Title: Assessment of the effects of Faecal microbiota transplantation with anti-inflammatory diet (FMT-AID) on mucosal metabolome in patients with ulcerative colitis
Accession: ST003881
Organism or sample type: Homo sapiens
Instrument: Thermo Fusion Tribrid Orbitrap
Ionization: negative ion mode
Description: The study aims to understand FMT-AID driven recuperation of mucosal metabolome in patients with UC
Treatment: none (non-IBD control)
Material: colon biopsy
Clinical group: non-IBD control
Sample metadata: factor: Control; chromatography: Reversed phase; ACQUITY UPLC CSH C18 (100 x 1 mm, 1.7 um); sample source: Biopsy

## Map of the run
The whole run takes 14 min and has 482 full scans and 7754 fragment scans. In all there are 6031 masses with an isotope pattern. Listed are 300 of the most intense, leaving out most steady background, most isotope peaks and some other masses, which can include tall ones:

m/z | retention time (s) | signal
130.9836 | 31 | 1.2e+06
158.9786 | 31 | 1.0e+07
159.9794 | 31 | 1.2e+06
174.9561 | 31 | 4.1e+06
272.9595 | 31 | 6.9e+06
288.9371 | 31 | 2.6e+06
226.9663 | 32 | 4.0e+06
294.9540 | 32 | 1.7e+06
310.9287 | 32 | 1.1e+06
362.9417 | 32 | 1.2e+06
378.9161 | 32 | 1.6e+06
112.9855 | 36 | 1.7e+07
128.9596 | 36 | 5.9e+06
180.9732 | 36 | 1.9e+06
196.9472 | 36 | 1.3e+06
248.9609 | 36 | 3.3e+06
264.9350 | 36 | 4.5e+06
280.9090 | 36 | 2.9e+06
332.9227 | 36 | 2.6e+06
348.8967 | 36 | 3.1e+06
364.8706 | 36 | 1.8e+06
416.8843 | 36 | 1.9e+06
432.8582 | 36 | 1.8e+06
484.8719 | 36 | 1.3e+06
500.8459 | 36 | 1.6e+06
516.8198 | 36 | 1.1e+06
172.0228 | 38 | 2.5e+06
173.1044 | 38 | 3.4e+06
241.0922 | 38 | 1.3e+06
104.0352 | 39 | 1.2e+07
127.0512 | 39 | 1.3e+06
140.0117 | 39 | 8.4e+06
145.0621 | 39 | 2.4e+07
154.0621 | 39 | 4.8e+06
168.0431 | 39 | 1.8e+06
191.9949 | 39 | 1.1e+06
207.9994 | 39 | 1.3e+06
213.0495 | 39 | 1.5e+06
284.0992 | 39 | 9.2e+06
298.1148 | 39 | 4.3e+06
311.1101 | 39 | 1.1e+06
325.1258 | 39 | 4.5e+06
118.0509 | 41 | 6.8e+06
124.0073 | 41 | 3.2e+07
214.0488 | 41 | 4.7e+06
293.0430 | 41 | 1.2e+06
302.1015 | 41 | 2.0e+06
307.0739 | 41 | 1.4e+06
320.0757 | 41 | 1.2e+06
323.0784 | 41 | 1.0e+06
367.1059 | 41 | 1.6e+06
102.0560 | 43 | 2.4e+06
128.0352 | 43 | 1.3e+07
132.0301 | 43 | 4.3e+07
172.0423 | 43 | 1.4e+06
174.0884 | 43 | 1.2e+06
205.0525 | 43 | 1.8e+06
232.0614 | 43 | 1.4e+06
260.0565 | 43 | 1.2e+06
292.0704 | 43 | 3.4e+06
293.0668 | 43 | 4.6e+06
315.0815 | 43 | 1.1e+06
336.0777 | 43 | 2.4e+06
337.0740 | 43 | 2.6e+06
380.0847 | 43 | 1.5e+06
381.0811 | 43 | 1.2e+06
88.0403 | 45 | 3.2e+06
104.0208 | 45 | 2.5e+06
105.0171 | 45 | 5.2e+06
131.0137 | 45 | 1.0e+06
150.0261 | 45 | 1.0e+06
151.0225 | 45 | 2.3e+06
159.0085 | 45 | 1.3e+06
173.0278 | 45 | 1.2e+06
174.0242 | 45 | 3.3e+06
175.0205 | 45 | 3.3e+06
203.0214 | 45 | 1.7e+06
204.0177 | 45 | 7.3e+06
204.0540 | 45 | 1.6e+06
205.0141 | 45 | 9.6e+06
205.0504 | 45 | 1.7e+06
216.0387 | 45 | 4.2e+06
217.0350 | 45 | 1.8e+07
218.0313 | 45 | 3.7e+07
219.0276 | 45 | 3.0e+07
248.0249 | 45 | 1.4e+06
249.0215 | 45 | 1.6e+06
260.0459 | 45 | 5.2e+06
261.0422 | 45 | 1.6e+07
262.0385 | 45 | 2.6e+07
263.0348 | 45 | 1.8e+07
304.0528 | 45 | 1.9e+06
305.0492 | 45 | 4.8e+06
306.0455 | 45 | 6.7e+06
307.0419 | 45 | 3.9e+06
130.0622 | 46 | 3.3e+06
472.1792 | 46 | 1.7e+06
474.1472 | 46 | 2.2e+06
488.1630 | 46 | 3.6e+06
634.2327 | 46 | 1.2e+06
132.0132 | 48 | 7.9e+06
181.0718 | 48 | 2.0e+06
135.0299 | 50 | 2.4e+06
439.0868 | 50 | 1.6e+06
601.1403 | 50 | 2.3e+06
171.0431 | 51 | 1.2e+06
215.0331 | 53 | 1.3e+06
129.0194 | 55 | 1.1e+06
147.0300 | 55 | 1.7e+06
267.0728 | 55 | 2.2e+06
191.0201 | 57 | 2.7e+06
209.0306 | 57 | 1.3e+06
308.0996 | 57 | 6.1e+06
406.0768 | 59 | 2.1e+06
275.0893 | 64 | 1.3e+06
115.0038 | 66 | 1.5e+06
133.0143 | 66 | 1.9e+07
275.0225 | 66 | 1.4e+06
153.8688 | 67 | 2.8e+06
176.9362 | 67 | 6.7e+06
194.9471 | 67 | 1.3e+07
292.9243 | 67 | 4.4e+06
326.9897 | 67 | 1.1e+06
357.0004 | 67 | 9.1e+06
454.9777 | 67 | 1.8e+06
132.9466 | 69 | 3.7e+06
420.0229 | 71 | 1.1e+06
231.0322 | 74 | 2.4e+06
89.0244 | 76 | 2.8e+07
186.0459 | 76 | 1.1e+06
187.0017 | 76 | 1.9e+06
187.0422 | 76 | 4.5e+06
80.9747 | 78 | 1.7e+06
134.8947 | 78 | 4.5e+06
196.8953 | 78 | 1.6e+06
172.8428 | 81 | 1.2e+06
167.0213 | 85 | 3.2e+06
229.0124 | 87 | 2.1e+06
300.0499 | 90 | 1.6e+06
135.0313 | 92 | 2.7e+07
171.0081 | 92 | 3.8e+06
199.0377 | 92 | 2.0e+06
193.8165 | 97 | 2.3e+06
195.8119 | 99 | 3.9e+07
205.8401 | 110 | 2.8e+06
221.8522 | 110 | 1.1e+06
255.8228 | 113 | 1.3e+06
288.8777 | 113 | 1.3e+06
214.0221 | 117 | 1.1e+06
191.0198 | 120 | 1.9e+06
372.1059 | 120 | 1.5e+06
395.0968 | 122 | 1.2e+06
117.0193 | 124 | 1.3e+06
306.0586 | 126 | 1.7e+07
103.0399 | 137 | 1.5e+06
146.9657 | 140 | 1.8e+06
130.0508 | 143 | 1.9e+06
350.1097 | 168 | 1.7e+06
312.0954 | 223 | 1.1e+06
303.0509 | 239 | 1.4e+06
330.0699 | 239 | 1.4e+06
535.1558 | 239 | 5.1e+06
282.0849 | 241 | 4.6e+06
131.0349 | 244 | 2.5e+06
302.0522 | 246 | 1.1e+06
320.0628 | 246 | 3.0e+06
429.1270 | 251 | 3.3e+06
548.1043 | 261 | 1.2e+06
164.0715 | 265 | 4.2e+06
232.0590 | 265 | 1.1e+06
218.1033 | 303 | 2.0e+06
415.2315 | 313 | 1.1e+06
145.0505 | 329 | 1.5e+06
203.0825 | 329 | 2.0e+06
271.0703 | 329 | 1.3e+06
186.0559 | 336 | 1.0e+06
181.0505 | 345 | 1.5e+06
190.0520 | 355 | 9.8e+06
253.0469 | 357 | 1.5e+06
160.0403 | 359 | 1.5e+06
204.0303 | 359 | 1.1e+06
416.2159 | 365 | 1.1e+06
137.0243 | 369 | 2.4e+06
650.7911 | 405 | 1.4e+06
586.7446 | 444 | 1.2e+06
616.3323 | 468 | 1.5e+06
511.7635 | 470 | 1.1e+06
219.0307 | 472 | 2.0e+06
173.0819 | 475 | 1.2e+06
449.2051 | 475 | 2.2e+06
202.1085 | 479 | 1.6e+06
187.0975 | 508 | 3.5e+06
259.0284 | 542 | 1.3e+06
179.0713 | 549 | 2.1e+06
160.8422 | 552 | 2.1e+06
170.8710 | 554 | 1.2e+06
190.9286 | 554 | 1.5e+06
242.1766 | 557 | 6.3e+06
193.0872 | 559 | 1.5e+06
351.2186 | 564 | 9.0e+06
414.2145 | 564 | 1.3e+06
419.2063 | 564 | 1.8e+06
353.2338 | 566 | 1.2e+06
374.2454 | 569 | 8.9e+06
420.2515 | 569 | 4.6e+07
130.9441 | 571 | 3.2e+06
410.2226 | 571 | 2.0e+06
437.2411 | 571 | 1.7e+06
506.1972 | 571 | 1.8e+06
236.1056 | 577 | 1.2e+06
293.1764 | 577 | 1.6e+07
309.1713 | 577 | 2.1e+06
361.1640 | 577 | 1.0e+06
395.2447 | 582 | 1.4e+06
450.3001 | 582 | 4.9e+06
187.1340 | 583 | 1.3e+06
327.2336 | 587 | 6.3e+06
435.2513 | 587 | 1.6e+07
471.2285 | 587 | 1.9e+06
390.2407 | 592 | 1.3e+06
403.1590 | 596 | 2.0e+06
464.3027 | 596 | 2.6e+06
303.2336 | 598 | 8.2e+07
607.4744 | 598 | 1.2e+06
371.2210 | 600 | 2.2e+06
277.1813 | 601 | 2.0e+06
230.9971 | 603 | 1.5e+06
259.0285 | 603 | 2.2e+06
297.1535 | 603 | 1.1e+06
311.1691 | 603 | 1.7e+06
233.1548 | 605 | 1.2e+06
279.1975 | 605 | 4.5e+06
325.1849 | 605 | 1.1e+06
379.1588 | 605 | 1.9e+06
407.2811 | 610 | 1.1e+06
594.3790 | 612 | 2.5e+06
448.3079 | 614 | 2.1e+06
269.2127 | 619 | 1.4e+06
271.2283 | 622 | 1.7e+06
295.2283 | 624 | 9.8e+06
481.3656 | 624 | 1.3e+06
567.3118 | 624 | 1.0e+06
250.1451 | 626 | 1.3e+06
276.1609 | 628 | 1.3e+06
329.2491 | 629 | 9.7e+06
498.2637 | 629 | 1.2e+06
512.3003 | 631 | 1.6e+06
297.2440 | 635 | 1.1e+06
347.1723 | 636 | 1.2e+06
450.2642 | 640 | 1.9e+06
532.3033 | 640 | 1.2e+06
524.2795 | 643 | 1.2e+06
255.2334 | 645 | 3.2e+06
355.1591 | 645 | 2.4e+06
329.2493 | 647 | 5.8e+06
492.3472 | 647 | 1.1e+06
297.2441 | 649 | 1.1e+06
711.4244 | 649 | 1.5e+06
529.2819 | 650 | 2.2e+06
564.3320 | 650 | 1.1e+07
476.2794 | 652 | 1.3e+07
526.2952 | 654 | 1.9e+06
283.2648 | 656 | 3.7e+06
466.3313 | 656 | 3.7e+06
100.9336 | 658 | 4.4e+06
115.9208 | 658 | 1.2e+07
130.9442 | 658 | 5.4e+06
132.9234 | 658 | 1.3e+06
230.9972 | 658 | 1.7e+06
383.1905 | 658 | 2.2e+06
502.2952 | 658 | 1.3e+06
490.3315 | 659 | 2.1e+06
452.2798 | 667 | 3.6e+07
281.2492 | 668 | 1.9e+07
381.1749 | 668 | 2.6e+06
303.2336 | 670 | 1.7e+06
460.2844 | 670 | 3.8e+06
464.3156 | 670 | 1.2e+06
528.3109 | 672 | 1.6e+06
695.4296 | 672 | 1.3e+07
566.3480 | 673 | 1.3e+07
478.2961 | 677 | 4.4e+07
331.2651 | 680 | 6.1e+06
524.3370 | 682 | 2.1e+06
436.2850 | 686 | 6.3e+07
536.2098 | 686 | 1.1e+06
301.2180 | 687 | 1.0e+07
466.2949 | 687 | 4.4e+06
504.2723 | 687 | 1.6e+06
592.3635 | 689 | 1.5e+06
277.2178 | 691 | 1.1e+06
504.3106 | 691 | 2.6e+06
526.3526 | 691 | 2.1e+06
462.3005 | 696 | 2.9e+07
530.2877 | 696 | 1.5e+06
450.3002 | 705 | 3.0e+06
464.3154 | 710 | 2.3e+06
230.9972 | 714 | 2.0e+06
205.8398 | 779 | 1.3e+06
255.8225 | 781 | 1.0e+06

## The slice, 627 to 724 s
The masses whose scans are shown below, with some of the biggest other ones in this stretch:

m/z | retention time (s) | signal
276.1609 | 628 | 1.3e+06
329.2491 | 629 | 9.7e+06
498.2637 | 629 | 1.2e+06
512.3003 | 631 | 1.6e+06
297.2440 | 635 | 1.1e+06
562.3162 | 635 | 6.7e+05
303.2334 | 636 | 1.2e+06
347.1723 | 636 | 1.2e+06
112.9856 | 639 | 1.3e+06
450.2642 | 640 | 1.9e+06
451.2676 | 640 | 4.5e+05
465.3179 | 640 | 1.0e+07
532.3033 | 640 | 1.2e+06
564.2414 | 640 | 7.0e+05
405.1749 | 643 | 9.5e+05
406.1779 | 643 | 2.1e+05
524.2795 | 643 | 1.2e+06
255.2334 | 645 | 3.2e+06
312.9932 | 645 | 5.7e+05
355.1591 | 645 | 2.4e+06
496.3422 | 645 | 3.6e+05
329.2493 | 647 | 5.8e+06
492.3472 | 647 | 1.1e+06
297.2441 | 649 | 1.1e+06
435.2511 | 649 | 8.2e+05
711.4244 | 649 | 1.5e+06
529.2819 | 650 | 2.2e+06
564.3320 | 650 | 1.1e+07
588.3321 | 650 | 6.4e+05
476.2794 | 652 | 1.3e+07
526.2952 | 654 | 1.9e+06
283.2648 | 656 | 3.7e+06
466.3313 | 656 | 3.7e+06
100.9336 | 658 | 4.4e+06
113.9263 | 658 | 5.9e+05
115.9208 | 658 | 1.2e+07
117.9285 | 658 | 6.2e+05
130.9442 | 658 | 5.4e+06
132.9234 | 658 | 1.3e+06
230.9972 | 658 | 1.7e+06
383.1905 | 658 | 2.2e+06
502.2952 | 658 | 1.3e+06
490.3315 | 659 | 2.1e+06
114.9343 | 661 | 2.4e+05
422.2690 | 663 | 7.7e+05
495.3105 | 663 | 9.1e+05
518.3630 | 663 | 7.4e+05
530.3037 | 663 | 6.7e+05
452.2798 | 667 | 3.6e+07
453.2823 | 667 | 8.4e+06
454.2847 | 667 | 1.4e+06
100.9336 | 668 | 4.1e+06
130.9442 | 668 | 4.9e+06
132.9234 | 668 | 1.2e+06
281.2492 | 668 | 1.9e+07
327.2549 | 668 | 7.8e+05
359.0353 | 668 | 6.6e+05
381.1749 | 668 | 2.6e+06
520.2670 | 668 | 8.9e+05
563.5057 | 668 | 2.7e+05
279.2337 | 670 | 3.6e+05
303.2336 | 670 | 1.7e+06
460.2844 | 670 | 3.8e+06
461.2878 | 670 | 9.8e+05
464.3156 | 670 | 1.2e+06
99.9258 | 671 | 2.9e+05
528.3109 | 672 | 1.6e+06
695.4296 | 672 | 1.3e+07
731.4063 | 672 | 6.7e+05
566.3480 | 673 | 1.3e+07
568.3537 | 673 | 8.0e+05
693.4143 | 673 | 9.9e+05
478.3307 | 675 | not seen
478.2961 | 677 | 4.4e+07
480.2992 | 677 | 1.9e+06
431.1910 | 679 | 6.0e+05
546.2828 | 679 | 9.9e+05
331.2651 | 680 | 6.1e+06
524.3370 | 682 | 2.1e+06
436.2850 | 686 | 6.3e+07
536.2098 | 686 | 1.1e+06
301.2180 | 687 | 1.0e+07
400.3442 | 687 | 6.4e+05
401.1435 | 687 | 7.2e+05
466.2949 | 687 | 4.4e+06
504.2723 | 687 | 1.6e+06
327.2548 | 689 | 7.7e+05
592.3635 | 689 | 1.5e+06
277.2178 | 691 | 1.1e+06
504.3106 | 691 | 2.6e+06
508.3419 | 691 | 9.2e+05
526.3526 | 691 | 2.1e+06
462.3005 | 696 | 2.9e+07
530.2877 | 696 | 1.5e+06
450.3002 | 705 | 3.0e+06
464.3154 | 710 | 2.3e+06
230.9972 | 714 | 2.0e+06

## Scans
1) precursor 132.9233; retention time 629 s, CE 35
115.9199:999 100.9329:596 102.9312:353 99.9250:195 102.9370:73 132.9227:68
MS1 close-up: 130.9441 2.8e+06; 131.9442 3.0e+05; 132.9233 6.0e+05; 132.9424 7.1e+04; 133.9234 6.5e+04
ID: Likely inorganic or metal-containing ion.

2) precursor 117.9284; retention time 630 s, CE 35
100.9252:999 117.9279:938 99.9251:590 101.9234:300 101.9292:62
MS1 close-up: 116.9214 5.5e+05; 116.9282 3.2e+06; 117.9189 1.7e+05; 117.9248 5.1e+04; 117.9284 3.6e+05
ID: Likely inorganic or metal-containing ion. This scan alone may not settle the call.

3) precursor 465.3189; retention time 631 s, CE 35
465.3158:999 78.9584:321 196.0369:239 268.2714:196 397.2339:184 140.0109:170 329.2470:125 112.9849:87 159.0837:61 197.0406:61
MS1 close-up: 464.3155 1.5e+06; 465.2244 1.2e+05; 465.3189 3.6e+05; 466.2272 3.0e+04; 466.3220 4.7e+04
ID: Composition C23H47NO6P-; not identified further. Likely class: Glycerophospholipids. The selected precursor is its M+1 isotope peak.

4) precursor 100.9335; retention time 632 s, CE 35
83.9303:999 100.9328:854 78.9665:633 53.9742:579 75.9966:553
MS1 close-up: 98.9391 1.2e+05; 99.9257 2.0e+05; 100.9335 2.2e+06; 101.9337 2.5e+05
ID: Likely inorganic or metal-containing ion.

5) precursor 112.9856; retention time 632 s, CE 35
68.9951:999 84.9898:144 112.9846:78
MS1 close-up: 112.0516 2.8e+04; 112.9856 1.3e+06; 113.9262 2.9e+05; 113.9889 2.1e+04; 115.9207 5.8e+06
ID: Likely formula C2HF3O2 ([M-H]-, ion C2F3O2-). This scan alone may not settle the call.
Peak assignments:
  68.9951 CF3- (CO2 lost)
  84.9898 CF3O- (CO lost)
  112.9846 C2F3O2- precursor
Chance of each structure for C2HF3O2 [M-H]-:
  0.42 Trifluoroacetic acid, O=C(O)C(F)(F)F
  0.15 2,2-difluoro-2-hydroxyacetyl fluoride, O=C(F)C(O)(F)F
  0.04 difluoromethyl carbonofluoridate, O=C(F)OC(F)F
  0.39 something else

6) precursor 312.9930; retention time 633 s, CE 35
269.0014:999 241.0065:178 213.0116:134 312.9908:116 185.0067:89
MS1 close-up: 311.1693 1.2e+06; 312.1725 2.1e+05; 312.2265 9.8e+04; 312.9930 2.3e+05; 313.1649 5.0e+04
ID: Likely formula C14H6N2O5S ([M-H]-, ion C14H5N2O5S-).

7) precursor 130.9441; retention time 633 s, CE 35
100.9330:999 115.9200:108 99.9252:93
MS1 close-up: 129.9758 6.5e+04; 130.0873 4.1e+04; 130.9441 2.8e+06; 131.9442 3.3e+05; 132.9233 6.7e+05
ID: Likely inorganic or metal-containing ion.

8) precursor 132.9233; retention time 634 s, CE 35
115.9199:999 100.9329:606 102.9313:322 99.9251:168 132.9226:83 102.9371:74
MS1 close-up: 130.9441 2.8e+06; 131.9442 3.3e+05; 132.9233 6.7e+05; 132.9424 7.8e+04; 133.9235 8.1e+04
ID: Likely inorganic or metal-containing ion.

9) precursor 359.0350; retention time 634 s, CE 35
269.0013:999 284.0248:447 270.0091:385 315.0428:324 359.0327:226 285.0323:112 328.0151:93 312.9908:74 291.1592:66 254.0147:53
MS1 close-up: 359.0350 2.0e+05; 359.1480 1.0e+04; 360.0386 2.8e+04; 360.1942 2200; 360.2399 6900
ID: Precursor loses CO2 to 315.0428, C2H2O3 to 285.0323. Candidate ion formulas, none certain: C16H11N2O6S- 0.61. The first would be C16H12N2O6S as [M-H]-. Assuming C16H11N2O6S-: fragment formulas: 315.0428 C15H11N2O4S-, 285.0323 C14H9N2O3S-.

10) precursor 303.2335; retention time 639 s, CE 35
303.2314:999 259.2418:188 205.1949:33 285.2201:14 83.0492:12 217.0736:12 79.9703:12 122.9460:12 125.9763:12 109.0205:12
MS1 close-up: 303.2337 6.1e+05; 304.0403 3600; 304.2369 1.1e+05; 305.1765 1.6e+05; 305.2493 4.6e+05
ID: Likely formula C20H32O2 ([M-H]-, ion C20H31O2-). Likely class: Fatty Acyls. This scan alone may not settle the call.
Peak assignments:
  83.0492 C5H7O-
  205.1949 C15H25- (C5H6O2 lost)
  259.2418 C19H31- (CO2 lost)
  285.2201 C20H29O- (H2O lost)
  303.2314 C20H31O2- precursor

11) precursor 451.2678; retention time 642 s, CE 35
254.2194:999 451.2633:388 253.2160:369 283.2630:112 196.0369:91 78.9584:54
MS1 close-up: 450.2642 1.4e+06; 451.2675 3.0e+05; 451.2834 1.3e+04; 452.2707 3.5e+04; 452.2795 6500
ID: Best ion formula, uncertain: C21H41NO7P-. The selected precursor is its M+1 isotope peak.

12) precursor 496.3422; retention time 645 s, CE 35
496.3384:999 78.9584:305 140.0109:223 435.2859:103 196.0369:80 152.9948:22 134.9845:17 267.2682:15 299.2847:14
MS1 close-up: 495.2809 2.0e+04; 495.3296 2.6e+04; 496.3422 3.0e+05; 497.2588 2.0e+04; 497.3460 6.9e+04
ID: Precursor ion composition C24H51NO7P-; no structure assigned.
Peak assignments:
  78.9584 O3P-
  134.9845 C3H4O4P-
  140.0109 C2H7NO4P-
  152.9948 C3H6O5P-
  196.0369 C5H11NO5P-
  267.2682 C18H35O-
  435.2859 C22H44O6P- (C2H7NO lost)
  496.3384 C24H51NO7P- precursor

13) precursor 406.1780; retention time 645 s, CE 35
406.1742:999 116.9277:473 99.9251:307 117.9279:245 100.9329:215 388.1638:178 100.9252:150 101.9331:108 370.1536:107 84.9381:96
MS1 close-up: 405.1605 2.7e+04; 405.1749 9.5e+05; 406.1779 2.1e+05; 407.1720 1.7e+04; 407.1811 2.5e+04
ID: Precursor loses H2O to 388.1638, 2 H2O to 370.1536.

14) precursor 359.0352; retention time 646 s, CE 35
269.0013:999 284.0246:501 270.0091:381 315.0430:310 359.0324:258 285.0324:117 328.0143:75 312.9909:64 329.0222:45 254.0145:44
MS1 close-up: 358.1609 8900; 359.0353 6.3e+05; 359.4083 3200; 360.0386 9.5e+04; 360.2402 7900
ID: Precursor loses CO2 to 315.0430, C2H2O3 to 285.0324. Candidate ion formulas, none certain: C16H11N2O6S- 0.84. The first would be C16H12N2O6S as [M-H]-. Assuming C16H11N2O6S-: assigned product ions: 329.0222 C15H9N2O5S-, 315.0430 C15H11N2O4S-, 285.0324 C14H9N2O3S-.

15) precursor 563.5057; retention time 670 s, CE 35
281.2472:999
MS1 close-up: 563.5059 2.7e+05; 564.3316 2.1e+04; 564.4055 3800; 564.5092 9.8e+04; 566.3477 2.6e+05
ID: Best ion formula, uncertain: C36H67O4-. Likely class: Fatty Acyls. This ion alone may not settle the call.
Peak assignments:
  281.2472 C18H33O2-

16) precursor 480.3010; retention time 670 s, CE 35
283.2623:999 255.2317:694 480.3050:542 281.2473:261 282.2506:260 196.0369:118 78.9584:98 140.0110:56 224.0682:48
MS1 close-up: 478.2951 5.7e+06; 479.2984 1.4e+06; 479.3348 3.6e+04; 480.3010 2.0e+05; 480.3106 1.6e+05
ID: Probably LPE 18:1, C23H46NO7P, as [M-H]-. The selected precursor is its M+2 isotope peak.

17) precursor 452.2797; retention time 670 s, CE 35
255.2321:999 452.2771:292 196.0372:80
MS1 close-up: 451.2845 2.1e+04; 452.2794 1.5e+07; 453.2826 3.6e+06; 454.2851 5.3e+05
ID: Level 3: LPE 16:0 | C21H44NO7P | [M-H]-. The spectrum gives chain length, not branching or attachment site.
Peak assignments:
  196.0372 C5H11NO5P-
  255.2321 C16H31O2- (C5H12NO5P lost)
  452.2771 C21H43NO7P- precursor

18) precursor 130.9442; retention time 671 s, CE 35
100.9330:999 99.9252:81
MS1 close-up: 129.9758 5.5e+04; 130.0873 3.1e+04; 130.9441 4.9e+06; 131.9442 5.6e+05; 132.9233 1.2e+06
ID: Likely inorganic or metal-containing ion.

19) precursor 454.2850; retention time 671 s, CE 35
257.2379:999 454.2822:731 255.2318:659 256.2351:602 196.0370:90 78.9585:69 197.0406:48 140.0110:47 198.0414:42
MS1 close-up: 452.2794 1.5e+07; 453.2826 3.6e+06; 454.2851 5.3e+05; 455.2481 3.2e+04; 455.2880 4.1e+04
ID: Probably LPE 16:0, C21H44NO7P, as [M-H]-. The selected precursor is its M+2 isotope peak.

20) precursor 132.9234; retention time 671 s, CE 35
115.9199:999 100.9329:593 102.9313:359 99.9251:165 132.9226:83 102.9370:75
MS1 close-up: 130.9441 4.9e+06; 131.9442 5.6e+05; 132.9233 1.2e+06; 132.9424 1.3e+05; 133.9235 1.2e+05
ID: Likely inorganic or metal-containing ion.

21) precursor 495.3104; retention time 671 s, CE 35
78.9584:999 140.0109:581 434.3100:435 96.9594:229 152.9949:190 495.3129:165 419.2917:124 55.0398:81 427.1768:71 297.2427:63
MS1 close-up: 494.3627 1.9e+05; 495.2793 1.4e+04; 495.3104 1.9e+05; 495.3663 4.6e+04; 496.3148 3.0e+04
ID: Best ion formula, uncertain: C24H48O8P-. This scan alone may not settle the call.
Peak assignments:
  78.9584 O3P-
  140.0109 C6H4O4-•
  152.9949 C3H6O5P-
  297.2427 C18H33O3- (C6H15O5P lost)
  419.2917 C22H44O5P- (C2H4O3 lost)

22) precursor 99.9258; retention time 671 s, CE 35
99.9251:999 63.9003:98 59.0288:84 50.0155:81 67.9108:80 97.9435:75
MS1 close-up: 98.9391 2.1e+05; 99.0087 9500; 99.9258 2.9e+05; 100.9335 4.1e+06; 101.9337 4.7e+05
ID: Likely inorganic or metal-containing ion.

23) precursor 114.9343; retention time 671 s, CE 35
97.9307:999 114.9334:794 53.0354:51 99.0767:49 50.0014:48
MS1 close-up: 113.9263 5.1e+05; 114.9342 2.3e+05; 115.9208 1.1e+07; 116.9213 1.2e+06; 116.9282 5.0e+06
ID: Likely inorganic or metal-containing ion.

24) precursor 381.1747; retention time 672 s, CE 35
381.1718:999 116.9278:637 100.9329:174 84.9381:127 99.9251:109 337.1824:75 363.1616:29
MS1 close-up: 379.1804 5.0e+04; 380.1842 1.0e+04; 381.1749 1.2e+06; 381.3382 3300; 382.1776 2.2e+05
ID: Likely chromium adduct ion: CrC18H33O5-.

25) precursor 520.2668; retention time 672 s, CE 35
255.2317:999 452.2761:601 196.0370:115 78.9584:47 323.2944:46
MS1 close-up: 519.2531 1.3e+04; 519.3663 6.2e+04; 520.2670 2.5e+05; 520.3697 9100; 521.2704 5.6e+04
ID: Elutes with scan 17, and together they fit one molecule, C21H44NO7P, as [M-H]- there and [M-H+HCOONa]- here. Probably LPE 16:0, C21H44NO7P, as [M-H+HCOONa]-. This ion alone may not settle the call.
Peak assignments:
  78.9584 O3P-
  255.2317 C16H31O2-
  323.2944 C21H39O2- (CH5NNaO7P lost)
  452.2761 C21H43NO7P- (CHNaO2 lost)

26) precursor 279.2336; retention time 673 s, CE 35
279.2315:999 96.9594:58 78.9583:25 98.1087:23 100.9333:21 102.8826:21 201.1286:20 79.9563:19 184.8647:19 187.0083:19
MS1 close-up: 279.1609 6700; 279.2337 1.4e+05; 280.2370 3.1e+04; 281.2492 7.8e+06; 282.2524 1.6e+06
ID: Best ion formula, uncertain: C18H31O2-.

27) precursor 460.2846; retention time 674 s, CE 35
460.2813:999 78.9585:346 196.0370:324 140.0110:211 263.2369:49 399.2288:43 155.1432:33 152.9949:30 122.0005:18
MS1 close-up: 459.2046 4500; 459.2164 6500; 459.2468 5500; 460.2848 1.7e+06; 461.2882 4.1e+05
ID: Tentatively the lipid LPE O-18:3 (C23H44NO6P, [M-H]-).
Peak assignments:
  78.9585 O3P-
  122.0005 C2H5NO3P-
  140.0110 C2H7NO4P-
  152.9949 C3H6O5P-
  155.1432 C10H19O-
  196.0370 C5H11NO5P-
  263.2369 C18H31O- (C5H12NO5P lost)
  399.2288 C21H36O5P- (C2H7NO lost)
  460.2813 C23H43NO6P- precursor

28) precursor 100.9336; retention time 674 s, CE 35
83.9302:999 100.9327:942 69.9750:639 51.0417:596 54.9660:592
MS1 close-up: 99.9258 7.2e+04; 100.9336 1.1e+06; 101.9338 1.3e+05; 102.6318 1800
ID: Likely inorganic or metal-containing ion.

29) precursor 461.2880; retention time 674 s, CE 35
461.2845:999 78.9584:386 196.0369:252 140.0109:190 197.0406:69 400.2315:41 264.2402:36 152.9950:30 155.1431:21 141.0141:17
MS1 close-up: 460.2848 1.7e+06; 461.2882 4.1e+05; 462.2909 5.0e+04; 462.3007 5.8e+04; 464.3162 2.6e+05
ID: Tentatively the lipid LPE O-18:3 (C23H44NO6P, [M-H]-). The selected precursor is its M+1 isotope peak.

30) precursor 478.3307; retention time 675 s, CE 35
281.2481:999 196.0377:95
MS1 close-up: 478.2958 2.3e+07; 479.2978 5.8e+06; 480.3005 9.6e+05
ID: Probably LPE O-19:1, C24H50NO6P, as [M-H]-.
Peak assignments:
  196.0377 C5H11NO5P-
  281.2481 C18H33O2- (C6H16NO4P lost)

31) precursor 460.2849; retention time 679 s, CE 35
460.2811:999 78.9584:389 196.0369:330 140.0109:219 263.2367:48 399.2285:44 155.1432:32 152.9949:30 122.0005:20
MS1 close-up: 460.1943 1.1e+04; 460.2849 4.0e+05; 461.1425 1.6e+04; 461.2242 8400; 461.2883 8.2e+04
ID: Tentatively the lipid LPE O-18:3 (C23H44NO6P, [M-H]-).
Peak assignments:
  78.9584 O3P-
  122.0005 C2H5NO3P-
  140.0109 C2H7NO4P-
  152.9949 C3H6O5P-
  155.1432 C10H19O-
  196.0369 C5H11NO5P-
  263.2367 C18H31O- (C5H12NO5P lost)
  399.2285 C21H36O5P- (C2H7NO lost)
  460.2811 C23H43NO6P- precursor

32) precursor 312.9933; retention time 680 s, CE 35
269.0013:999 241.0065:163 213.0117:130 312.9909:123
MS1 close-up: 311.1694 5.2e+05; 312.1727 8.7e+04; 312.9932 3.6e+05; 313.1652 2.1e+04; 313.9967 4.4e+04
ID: Likely formula C14H6N2O5S ([M-H]-, ion C14H5N2O5S-).

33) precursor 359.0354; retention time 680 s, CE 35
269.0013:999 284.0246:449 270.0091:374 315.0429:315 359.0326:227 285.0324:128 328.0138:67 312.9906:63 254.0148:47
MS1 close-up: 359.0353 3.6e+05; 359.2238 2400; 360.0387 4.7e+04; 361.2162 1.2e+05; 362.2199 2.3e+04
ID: Precursor loses CO2 to 315.0429, C2H2O3 to 285.0324. Candidate ion formulas, none certain: C16H11N2O6S- 0.48.

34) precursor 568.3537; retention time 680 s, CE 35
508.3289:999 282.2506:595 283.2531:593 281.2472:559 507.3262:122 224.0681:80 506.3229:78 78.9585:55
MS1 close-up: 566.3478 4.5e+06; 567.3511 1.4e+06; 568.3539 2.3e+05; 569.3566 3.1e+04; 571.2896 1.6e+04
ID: Composition C27H53NO9P-; not identified further. The selected precursor is its M+2 isotope peak.

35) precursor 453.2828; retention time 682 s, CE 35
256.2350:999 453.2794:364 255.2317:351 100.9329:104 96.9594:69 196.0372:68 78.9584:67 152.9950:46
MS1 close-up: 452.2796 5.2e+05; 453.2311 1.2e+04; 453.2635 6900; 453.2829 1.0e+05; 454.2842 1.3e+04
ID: Composition C21H43NO7P-; not identified further. The selected precursor is its M+1 isotope peak.

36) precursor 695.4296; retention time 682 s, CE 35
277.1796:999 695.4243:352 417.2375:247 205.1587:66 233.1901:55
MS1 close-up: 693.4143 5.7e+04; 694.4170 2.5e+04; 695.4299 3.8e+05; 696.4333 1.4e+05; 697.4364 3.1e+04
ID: [M-H]- of C40H60N2O8, probably Antioxidant 697, CC(C)(C)c1cc(CCC(=O)OCCNC(=O)C(=O)NCCOC(=O)CCc2cc(C(C)(C)C)c(O)c(C(C)(C)C)c2)cc(C(C)(C)C)c1O. Likely class: Carboxylic acids and derivatives.
Peak assignments:
  205.1587 C14H21O- (*c1cc(C(C)(C)C)c(O)c(C(C)(C)C)c1)
  233.1901 C16H25O- (*CCc1cc(C(C)(C)C)c(O)c(C(C)(C)C)c1)
  277.1796 C17H25O3- (*OC(=O)CCc1cc(C(C)(C)C)c(O)c(C(C)(C)C)c1)
  417.2375 C23H33N2O5-
  695.4243 C40H59N2O8- precursor
Chance of each structure for C40H60N2O8 [M-H]-:
  0.79 Antioxidant 697, CC(C)(C)c1cc(CCC(=O)OCCNC(=O)C(=O)NCCOC(=O)CCc2cc(C(C)(C)C)c(O)c(C(C)(C)C)c2)cc(C(C)(C)C)c1O
  0.21 something else

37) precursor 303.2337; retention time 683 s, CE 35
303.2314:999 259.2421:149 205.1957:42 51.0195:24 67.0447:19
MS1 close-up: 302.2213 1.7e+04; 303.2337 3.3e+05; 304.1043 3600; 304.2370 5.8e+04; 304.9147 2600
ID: Probably FA 20:4, C20H32O2, as [M-H]-.
Peak assignments:
  205.1957 C15H25- (C5H6O2 lost)
  259.2421 C19H31- (CO2 lost)
  303.2314 C20H31O2- precursor

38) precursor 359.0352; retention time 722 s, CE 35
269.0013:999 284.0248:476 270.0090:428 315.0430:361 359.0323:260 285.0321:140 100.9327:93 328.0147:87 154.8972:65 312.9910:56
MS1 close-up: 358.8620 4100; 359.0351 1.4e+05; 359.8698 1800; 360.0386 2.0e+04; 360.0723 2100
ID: Precursor loses CO2 to 315.0430, C2H2O3 to 285.0321. Candidate ion formulas, none certain: C16H11N2O6S- 0.67. The first would be C16H12N2O6S as [M-H]-. Assuming C16H11N2O6S-: peaks explained: 315.0430 C15H11N2O4S-, 285.0321 C14H9N2O3S-.

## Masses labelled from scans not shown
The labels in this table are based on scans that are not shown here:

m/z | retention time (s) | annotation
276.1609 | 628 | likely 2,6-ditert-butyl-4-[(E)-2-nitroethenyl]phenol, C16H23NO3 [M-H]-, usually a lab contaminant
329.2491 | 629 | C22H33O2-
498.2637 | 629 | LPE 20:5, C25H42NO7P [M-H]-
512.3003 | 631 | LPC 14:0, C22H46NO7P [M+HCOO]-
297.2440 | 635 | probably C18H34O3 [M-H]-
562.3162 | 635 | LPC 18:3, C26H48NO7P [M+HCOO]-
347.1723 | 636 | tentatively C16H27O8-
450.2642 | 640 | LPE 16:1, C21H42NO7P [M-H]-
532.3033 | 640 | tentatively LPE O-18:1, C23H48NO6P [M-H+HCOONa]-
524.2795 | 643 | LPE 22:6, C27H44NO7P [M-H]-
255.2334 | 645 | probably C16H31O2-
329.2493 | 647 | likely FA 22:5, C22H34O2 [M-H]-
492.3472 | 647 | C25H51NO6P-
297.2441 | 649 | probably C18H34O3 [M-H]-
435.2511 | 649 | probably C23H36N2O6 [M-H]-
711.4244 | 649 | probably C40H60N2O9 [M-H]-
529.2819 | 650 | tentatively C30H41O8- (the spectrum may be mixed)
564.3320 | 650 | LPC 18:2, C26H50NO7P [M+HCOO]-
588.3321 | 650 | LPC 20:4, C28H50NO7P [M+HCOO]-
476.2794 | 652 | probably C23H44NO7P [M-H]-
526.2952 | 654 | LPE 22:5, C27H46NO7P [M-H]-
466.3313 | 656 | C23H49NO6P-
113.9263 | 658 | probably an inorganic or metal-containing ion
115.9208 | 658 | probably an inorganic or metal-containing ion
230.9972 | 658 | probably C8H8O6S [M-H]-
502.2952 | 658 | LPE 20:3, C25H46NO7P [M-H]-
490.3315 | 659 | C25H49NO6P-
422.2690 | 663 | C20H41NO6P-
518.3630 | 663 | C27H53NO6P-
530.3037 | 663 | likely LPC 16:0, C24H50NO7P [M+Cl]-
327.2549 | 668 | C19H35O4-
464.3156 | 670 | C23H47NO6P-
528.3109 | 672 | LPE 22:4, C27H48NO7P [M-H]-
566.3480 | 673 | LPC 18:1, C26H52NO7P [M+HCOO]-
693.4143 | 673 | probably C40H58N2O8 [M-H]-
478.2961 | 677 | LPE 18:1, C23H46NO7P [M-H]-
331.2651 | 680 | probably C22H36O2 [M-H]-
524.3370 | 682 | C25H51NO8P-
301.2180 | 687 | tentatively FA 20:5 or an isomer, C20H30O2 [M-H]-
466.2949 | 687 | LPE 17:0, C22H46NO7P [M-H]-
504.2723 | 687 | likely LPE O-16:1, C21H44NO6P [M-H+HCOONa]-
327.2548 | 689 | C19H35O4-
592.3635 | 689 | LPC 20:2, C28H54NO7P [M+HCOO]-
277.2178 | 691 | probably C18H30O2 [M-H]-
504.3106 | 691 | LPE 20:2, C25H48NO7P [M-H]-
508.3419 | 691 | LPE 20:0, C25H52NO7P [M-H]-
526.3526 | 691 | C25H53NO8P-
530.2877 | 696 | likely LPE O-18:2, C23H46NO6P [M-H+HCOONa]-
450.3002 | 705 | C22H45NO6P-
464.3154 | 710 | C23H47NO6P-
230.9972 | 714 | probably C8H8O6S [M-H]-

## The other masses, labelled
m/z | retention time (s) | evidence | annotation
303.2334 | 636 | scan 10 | probably C20H32O2 [M-H]-
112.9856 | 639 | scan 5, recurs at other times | probably C2HF3O2 [M-H]- (perhaps background, or a peak's tail)
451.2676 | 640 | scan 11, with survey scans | probably an isotope peak of 450.2642
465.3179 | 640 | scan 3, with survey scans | probably an isotope peak of 464.3163
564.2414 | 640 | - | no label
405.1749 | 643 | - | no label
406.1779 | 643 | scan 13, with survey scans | probably an isotope peak of 405.1749
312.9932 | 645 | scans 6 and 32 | probably C14H6N2O5S [M-H]-
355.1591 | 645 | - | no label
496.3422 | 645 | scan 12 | C24H51NO7P-
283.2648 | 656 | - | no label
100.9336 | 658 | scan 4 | probably an inorganic or metal-containing ion
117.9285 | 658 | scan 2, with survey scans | probably an isotope peak of 115.9208
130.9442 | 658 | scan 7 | probably an inorganic or metal-containing ion
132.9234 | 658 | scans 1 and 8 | probably an inorganic or metal-containing ion
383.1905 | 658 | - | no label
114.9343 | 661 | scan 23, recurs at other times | probably an inorganic or metal-containing ion (perhaps background, or a peak's tail)
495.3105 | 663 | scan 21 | tentatively C24H48O8P-
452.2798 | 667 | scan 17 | LPE 16:0, C21H44NO7P [M-H]-
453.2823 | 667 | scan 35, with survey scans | probably an isotope peak of 452.2798
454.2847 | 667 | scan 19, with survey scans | probably an isotope peak of 452.2798
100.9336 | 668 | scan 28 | probably an inorganic or metal-containing ion
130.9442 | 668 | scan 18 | probably an inorganic or metal-containing ion
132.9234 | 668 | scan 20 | probably an inorganic or metal-containing ion
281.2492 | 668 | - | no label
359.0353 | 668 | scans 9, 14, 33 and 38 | no label
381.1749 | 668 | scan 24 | probably a chromium adduct ion
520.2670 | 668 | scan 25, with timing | probably [M-H+HCOONa]- of the molecule that gives 452.2798 (LPE 16:0)
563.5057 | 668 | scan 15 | tentatively C36H67O4-
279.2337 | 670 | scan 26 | tentatively C18H31O2-
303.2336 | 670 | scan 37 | likely FA 20:4, C20H32O2 [M-H]-
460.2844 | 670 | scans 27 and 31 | tentatively LPE O-18:3, C23H44NO6P [M-H]-
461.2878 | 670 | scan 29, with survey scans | probably an isotope peak of 460.2844
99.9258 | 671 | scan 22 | probably an inorganic or metal-containing ion
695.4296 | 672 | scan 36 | likely Antioxidant 697, C40H60N2O8 [M-H]-, usually a lab contaminant
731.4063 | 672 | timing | probably [M+Cl]- of the molecule that gives 695.4296 (likely Antioxidant 697), usually a lab contaminant
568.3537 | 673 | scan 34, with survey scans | probably an isotope peak of 566.3480
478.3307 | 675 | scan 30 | likely LPE O-19:1, C24H50NO6P [M-H]- (not in the survey scan, so doubtful)
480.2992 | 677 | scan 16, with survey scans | probably an isotope peak of 478.2961
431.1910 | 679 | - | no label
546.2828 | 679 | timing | probably [M-H+HCOONa]- of the molecule that gives 478.2961 (LPE 18:1)
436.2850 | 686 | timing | probably [M-H]- of the molecule that gives 504.2723 (likely LPE O-16:1)
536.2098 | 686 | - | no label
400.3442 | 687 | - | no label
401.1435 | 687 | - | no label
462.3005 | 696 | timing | probably [M-H]- of the molecule that gives 530.2877 (likely LPE O-18:2)

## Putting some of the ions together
- At 667 s, 2 masses probably come from one molecule, LPE 16:0 (C21H44NO7P): 452.2798 [M-H]- and 520.2670 [M-H+HCOONa]-.
- At 672 s, 2 masses probably come from one molecule, likely Antioxidant 697 (C40H60N2O8), usually a lab contaminant: 695.4296 [M-H]- and 731.4063 [M+Cl]-.
- At 677 s, 2 masses probably come from one molecule, LPE 18:1 (C23H46NO7P): 478.2961 [M-H]- and 546.2828 [M-H+HCOONa]-.
- At 687 s, 2 masses probably come from one molecule, likely LPE O-16:1 (C21H44NO6P): 504.2723 [M-H+HCOONa]- and 436.2850 [M-H]-.
- At 696 s, 2 masses probably come from one molecule, likely LPE O-18:2 (C23H46NO6P): 530.2877 [M-H+HCOONa]- and 462.3005 [M-H]-.